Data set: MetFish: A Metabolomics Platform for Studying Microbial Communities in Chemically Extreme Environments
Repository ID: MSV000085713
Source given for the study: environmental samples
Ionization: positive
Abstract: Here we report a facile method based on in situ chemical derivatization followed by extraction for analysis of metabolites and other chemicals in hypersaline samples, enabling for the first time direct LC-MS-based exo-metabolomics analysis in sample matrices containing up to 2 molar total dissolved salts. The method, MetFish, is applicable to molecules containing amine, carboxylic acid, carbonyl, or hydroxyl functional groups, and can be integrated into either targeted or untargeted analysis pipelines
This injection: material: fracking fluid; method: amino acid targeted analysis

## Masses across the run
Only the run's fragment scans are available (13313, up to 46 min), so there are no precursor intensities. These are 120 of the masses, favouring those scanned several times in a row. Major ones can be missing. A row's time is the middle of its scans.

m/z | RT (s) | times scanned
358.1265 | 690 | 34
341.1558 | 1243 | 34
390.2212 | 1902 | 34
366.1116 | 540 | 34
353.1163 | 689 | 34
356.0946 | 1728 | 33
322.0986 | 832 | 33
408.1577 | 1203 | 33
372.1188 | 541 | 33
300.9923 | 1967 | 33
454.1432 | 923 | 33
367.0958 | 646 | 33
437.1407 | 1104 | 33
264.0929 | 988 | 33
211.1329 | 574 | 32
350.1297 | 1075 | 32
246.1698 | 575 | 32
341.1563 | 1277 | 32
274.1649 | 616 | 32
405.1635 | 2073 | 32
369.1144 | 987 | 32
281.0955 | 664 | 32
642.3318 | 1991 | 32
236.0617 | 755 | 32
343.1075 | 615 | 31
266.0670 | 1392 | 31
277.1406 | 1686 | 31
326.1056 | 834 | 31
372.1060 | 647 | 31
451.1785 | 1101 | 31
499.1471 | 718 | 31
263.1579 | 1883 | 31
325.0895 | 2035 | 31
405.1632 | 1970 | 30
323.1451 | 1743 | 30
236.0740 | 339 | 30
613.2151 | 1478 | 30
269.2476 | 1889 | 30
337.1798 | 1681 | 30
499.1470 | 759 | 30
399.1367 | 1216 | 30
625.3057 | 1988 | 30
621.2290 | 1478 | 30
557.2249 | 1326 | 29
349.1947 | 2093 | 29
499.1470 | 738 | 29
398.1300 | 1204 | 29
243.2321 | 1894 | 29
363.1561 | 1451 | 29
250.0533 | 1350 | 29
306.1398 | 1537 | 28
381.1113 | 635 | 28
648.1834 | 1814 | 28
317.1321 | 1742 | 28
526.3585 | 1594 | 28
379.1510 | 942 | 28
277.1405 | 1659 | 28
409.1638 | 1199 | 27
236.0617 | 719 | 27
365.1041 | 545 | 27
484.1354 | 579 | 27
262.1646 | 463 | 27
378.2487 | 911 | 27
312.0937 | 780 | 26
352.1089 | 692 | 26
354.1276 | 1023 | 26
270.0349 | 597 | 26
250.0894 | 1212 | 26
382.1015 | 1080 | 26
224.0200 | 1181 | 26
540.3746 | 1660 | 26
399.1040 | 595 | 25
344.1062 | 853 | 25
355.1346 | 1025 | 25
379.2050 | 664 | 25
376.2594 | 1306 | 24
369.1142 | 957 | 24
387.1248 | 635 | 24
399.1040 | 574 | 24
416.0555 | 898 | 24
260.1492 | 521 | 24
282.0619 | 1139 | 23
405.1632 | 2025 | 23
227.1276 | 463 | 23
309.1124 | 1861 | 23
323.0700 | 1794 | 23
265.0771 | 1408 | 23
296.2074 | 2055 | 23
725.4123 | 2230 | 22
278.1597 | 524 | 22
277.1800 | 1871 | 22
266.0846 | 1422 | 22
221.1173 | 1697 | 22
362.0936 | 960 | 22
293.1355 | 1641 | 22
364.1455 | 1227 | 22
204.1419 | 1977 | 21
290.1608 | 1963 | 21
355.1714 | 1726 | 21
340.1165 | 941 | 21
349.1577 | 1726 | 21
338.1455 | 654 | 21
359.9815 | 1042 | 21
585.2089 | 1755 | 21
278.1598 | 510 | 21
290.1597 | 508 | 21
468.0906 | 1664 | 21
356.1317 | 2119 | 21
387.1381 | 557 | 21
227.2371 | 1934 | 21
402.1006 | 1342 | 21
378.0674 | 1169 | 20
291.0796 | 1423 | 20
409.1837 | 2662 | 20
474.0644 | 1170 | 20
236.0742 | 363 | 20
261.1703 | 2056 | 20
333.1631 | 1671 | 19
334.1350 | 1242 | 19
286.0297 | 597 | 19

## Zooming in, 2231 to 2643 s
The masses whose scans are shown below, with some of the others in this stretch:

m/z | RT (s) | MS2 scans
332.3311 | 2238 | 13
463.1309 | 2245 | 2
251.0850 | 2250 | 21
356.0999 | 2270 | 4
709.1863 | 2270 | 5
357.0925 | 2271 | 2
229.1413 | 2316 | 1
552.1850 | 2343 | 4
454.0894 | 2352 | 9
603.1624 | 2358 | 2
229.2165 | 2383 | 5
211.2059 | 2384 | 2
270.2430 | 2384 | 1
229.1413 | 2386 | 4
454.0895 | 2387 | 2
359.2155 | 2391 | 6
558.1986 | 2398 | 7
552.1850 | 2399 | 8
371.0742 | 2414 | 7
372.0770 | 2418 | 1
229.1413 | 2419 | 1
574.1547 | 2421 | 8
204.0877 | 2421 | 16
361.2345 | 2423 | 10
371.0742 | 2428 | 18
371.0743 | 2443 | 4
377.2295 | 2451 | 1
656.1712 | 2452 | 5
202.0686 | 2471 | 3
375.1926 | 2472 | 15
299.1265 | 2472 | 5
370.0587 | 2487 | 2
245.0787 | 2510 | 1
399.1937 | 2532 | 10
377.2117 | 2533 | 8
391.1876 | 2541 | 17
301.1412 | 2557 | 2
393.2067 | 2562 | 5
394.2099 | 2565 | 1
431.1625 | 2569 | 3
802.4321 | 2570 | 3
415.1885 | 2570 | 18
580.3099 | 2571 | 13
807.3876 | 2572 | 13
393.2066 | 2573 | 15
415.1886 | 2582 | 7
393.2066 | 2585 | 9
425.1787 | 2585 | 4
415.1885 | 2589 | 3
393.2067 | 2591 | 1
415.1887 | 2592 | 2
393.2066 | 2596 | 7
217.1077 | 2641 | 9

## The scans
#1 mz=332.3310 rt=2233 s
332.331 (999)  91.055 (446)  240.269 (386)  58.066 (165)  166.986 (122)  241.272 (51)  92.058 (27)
Benzyl-dimethyl-tetradecylammonium, CCCCCCCCCCCCCC[N+](C)(C)Cc1ccccc1 or a close isomer (C23H42N, [M]+). Confidence 0.96.
Annotated peaks:
- 58.066 C3H8N+
- 91.055 C7H7+
- 240.269 C16H34N+ (C7H8 lost)
- 332.331 C23H42N+ precursor

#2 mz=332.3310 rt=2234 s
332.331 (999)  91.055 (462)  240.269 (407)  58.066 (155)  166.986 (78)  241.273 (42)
Benzyl-dimethyl-tetradecylammonium, CCCCCCCCCCCCCC[N+](C)(C)Cc1ccccc1 or a close isomer (C23H42N, [M]+). Confidence 0.97. Class: Benzene and substituted derivatives.
Annotated peaks:
- 58.066 C3H8N+
- 91.055 C7H7+
- 240.269 C16H34N+ (C7H8 lost)
- 332.331 C23H42N+ precursor

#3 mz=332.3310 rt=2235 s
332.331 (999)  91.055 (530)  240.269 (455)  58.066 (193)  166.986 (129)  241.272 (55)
Benzyl-dimethyl-tetradecylammonium, CCCCCCCCCCCCCC[N+](C)(C)Cc1ccccc1 or a close isomer (C23H42N, [M]+). Confidence 0.96.
Annotated peaks:
- 58.066 C3H8N+
- 91.055 C7H7+
- 240.269 C16H34N+ (C7H8 lost)
- 332.331 C23H42N+ precursor

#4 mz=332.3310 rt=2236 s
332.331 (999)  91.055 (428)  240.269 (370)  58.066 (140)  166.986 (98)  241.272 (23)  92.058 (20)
Benzyl-dimethyl-tetradecylammonium, CCCCCCCCCCCCCC[N+](C)(C)Cc1ccccc1 or a close isomer (C23H42N, [M]+). Confidence 0.96. Class: Benzene and substituted derivatives.
Annotated peaks:
- 58.066 C3H8N+
- 91.055 C7H7+
- 240.269 C16H34N+ (C7H8 lost)
- 332.331 C23H42N+ precursor

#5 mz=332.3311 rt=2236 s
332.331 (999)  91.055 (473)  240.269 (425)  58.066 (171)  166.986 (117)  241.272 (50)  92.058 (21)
Benzyl-dimethyl-tetradecylammonium, CCCCCCCCCCCCCC[N+](C)(C)Cc1ccccc1 or a close isomer (C23H42N, [M]+). Confidence 0.96. Class: Benzene and substituted derivatives.
Annotated peaks:
- 58.066 C3H8N+
- 91.055 C7H7+
- 240.269 C16H34N+ (C7H8 lost)
- 332.331 C23H42N+ precursor

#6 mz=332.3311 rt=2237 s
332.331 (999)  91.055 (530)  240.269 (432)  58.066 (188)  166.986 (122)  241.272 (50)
Benzyl-dimethyl-tetradecylammonium, CCCCCCCCCCCCCC[N+](C)(C)Cc1ccccc1 or a close isomer (C23H42N, [M]+). Confidence 0.96. Class: Benzene and substituted derivatives.
Annotated peaks:
- 58.066 C3H8N+
- 91.055 C7H7+
- 240.269 C16H34N+ (C7H8 lost)
- 332.331 C23H42N+ precursor

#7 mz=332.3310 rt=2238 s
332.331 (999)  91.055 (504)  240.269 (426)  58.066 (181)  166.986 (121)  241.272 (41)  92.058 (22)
Benzyl-dimethyl-tetradecylammonium, CCCCCCCCCCCCCC[N+](C)(C)Cc1ccccc1 or a close isomer (C23H42N, [M]+). Confidence 0.96. Class: Benzene and substituted derivatives.
Annotated peaks:
- 58.066 C3H8N+
- 91.055 C7H7+
- 240.269 C16H34N+ (C7H8 lost)
- 332.331 C23H42N+ precursor

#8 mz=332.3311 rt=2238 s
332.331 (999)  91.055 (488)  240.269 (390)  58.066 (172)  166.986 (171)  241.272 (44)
Benzyl-dimethyl-tetradecylammonium, CCCCCCCCCCCCCC[N+](C)(C)Cc1ccccc1 or a close isomer (C23H42N, [M]+). Confidence 0.96. Class: Benzene and substituted derivatives.
Annotated peaks:
- 58.066 C3H8N+
- 91.055 C7H7+
- 240.269 C16H34N+ (C7H8 lost)
- 332.331 C23H42N+ precursor

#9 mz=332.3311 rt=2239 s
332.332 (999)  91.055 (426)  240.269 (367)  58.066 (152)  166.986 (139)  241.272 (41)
Benzyl-dimethyl-tetradecylammonium, CCCCCCCCCCCCCC[N+](C)(C)Cc1ccccc1 or a close isomer (C23H42N, [M]+). Confidence 0.96. Class: Benzene and substituted derivatives.
Annotated peaks:
- 58.066 C3H8N+
- 91.055 C7H7+
- 240.269 C16H34N+ (C7H8 lost)
- 332.332 C23H42N+ precursor

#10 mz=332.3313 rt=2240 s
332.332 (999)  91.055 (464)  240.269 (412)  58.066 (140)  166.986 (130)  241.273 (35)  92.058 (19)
Benzyl-dimethyl-tetradecylammonium, CCCCCCCCCCCCCC[N+](C)(C)Cc1ccccc1 or a close isomer (C23H42N, [M]+). Confidence 0.96. Class: Benzene and substituted derivatives.
Annotated peaks:
- 58.066 C3H8N+
- 91.055 C7H7+
- 240.269 C16H34N+ (C7H8 lost)
- 332.332 C23H42N+ precursor

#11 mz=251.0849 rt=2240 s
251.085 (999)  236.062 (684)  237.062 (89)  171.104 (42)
Dansylamide, CN(C)c1cccc2c(S(N)(=O)=O)cccc12 or a close isomer (C12H14N2O2S, [M+H]+). Confidence 0.99. Class: Naphthalenes.
Annotated peaks:
- 236.062 C11H12N2O2S+•
- 251.085 C12H15N2O2S+ precursor
Structure candidates for C12H14N2O2S [M+H]+, most likely first:
- 0.48 Dansylamide, CN(C)c1cccc2c(S(N)(=O)=O)cccc12
- 0.52 not listed

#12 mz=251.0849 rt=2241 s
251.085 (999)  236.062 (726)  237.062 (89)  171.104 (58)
Dansylamide, CN(C)c1cccc2c(S(N)(=O)=O)cccc12 or a close isomer (C12H14N2O2S, [M+H]+). Confidence 0.99. Class: Naphthalenes.
Annotated peaks:
- 236.062 C11H12N2O2S+•
- 251.085 C12H15N2O2S+ precursor
Structure candidates for C12H14N2O2S [M+H]+, most likely first:
- 0.48 Dansylamide, CN(C)c1cccc2c(S(N)(=O)=O)cccc12
- 0.52 not listed

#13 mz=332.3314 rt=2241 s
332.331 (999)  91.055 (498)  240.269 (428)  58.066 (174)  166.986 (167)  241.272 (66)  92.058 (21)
Benzyl-dimethyl-tetradecylammonium, CCCCCCCCCCCCCC[N+](C)(C)Cc1ccccc1 or a close isomer (C23H42N, [M]+). Confidence 0.96. Class: Benzene and substituted derivatives.
Annotated peaks:
- 58.066 C3H8N+
- 91.055 C7H7+
- 240.269 C16H34N+ (C7H8 lost)
- 332.331 C23H42N+ precursor

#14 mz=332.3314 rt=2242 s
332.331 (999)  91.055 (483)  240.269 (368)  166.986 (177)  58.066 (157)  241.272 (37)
Benzyl-dimethyl-tetradecylammonium, CCCCCCCCCCCCCC[N+](C)(C)Cc1ccccc1 or a close isomer (C23H42N, [M]+). Confidence 0.95. Class: Benzene and substituted derivatives.
Annotated peaks:
- 58.066 C3H8N+
- 91.055 C7H7+
- 240.269 C16H34N+ (C7H8 lost)
- 332.331 C23H42N+ precursor

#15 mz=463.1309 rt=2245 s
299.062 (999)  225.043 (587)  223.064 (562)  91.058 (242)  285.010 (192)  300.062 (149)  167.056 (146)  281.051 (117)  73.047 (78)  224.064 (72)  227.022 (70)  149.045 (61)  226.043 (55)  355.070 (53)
[M+H-2H2O]+ of C23H25F3N2O5S; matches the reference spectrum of CC1CN(c2ccc(OC(F)(F)F)cc2)CC(C)N1S(=O)(=O)c1cccc2c1CC(C(=O)O)C2.
Annotated peaks:
- 91.058 C4H11S+
- 299.062 C16H13NO3S+•
- 355.070 C19H10F3N2O2+

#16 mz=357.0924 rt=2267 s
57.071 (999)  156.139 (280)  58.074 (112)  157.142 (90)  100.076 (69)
Small ions: 156.139 C9H18NO+, 100.076 C5H10NO+.

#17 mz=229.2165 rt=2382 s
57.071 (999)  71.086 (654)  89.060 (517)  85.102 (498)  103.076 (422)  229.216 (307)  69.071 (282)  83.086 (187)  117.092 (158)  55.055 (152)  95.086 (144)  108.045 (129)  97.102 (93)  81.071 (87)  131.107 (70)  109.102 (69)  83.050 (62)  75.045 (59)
The ion is C14H29O2+. Confidence 1.00.
Annotated peaks:
- 55.055 C4H7+
- 57.071 C4H9+
- 69.071 C5H9+
- 71.086 C5H11+
- 75.045 C3H7O2+
- 81.071 C6H9+
- 83.050 C5H7O+
- 83.086 C6H11+
- 85.102 C6H13+
- 95.086 C7H11+
- 97.102 C7H13+
- 103.076 C5H11O2+
- 109.102 C8H13+
- 117.092 C6H13O2+
- 131.107 C7H15O2+ (C7H14 lost)
- 229.216 C14H29O2+ precursor

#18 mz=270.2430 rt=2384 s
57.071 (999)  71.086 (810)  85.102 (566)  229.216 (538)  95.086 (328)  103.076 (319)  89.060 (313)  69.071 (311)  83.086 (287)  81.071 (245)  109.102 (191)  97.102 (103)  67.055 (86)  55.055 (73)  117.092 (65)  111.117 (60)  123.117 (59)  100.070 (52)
The ion is C16H32NO2+. Confidence 1.00.
Annotated peaks:
- 55.055 C4H7+
- 57.071 C4H9+
- 67.055 C5H7+
- 69.071 C5H9+
- 71.086 C5H11+
- 81.071 C6H9+
- 83.086 C6H11+
- 85.102 C6H13+
- 95.086 C7H11+
- 97.102 C7H13+
- 103.076 C5H11O2+
- 109.102 C8H13+
- 111.117 C8H15+
- 117.092 C6H13O2+
- 123.117 C9H15+
- 229.216 C14H29O2+ (C2H3N lost)

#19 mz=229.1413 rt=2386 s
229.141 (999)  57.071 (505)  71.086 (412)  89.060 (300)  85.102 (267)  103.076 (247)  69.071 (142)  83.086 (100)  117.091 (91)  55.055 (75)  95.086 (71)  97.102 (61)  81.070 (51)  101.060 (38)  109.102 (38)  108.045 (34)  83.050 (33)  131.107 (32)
Likely formula C10H22O4 ([M+Na]+, ion C10H22NaO4+). Confidence 0.77.
Annotated peaks:
- 55.055 C4H7+
- 57.071 C4H9+
- 69.071 C5H9+
- 71.086 C5H11+
- 81.070 C6H9+
- 83.050 C5H7O+
- 83.086 C6H11+
- 85.102 C6H13+
- 89.060 C4H9O2+
- 95.086 C7H11+
- 97.102 C7H13+
- 101.060 C5H9O2+
- 103.076 C5H11O2+
- 109.102 C8H13+
- 117.091 C6H13O2+
- 131.107 C7H15O2+ (C3H7NaO2 lost)
- 229.141 C10H22NaO4+ precursor

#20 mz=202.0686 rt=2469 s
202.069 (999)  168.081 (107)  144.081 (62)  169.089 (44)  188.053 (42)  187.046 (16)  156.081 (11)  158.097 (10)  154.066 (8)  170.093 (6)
The ion is C12H12NS+. Confidence 1.00.
Annotated peaks:
- 144.081 C10H10N+ (C2H2S lost)
- 154.066 C11H8N+ (CH4S lost)
- 156.081 C11H10N+ (CH2S lost)
- 158.097 C11H12N+ (CS lost)
- 168.081 C12H10N+ (H2S lost)
- 169.089 C12H11N+•
- 187.046 C11H9NS+•
- 188.053 C11H10NS+ (CH2 lost)
- 202.069 C12H12NS+ precursor

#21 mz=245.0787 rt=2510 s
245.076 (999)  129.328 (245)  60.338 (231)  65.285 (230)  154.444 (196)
The ion is C12H14NaO4+. Another ion of the same compound would help confirm this.

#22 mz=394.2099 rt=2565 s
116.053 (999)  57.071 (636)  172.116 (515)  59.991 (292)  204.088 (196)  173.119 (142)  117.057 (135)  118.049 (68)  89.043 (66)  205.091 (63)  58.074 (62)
Likely formula C18H36N2OS3 ([M+H]+, ion C18H37N2OS3+). The selected precursor is its M+1 isotope peak. Confidence 0.83.

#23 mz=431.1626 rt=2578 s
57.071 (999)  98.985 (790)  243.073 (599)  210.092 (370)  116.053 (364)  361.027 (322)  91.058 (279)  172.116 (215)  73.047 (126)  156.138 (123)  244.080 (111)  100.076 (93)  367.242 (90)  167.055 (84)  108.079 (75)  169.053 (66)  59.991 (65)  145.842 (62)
Ion formula probably C18H36KN2OS3+. Another ion of the same compound would help confirm this.

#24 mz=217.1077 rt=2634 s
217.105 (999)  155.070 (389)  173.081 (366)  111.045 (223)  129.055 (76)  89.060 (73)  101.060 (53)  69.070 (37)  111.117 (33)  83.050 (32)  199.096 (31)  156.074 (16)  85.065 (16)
Ranked ion formulas (unconfirmed): C10H17O5+, score 0.88. If right, neutral C10H16O5, [M+H]+. Under C10H17O5+: assigned ions: 173.081 C8H13O4+, 155.070 C8H11O3+, 129.055 C6H9O3+, 111.117 C8H15+, 111.045 C6H7O2+, 101.060 C5H9O2+, 89.060 C4H9O2+, 85.065 C5H9O+, 83.050 C5H7O+, 69.070 C5H9+.

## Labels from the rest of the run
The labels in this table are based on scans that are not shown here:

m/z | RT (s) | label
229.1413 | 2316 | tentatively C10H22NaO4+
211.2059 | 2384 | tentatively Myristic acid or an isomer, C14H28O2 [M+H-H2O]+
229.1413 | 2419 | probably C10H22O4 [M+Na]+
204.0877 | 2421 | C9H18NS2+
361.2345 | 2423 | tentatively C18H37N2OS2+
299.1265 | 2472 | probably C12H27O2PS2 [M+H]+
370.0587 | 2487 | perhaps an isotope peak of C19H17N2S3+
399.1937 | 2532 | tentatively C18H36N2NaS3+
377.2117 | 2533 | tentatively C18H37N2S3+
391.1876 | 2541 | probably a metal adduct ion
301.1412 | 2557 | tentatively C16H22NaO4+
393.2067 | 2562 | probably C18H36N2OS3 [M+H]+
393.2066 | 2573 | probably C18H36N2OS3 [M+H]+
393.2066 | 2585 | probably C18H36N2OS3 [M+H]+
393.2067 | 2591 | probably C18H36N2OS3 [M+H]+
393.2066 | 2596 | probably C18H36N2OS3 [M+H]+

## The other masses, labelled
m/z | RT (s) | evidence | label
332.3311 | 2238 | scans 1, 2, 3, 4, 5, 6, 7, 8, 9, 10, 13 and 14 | Benzyl-dimethyl-tetradecylammonium or an isomer, C23H42N [M]+, usually a lab contaminant
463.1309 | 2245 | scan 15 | putatively CC1CN(c2ccc(OC(F)(F)F)cc2)CC(C)N1S(=O)(=O)c1cccc2c1CC(C(=O)O)C2, C23H25F3N2O5S [M+H-2H2O]+
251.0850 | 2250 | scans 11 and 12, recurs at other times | Dansylamide or an isomer, C12H14N2O2S [M+H]+ (perhaps background, or a peak's tail)
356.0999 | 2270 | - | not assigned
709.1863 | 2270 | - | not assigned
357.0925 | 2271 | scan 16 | not assigned
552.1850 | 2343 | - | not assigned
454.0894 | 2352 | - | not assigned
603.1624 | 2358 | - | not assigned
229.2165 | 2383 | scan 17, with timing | probably [M+H]+ of the molecule that gives 211.2059 (tentatively Myristic acid or an isomer)
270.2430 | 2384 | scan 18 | C16H32NO2+
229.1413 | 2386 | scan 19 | probably C10H22O4 [M+Na]+
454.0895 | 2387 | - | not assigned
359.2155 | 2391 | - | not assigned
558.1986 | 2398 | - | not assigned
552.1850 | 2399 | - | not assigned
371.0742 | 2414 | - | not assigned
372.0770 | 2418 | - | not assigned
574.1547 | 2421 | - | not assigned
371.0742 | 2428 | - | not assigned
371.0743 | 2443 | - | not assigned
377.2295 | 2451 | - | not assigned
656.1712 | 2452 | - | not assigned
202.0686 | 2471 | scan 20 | C12H12NS+
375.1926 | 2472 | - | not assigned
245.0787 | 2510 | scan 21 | probably C12H14NaO4+
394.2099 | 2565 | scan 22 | perhaps an isotope peak of C18H37N2OS3+
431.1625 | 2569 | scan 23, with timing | probably [M+K]+ of the molecule that gives 393.2066 (C18H36N2OS3)
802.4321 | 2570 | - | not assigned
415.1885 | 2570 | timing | probably [M+Na]+ of the molecule that gives 393.2066 (C18H36N2OS3)
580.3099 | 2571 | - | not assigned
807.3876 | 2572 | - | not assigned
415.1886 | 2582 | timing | probably [M+Na]+ of the molecule that gives 393.2066 (C18H36N2OS3)
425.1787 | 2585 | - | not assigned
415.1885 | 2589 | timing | probably [M+Na]+ of the molecule that gives 393.2066 (C18H36N2OS3)
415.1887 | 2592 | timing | probably [M+Na]+ of the molecule that gives 393.2066 (C18H36N2OS3)
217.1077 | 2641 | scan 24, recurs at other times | not assigned (perhaps background, or a peak's tail)

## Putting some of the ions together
- At 2384 s, 2 masses probably come from one molecule, tentatively Myristic acid or an isomer (C14H28O2): 211.2059 [M+H-H2O]+ and 229.2165 [M+H]+.
- At 2573 s, 3 masses probably come from one molecule, C18H36N2OS3: 393.2066 [M+H]+, 415.1885 [M+Na]+ and 431.1625 [M+K]+.
- At 2585 s, 3 masses probably come from one molecule, C18H36N2OS3: 393.2066 [M+H]+, 415.1885 [M+Na]+ and 415.1886 [M+Na]+.
- At 2596 s, 2 masses probably come from one molecule, C18H36N2OS3: 393.2066 [M+H]+ and 415.1887 [M+Na]+.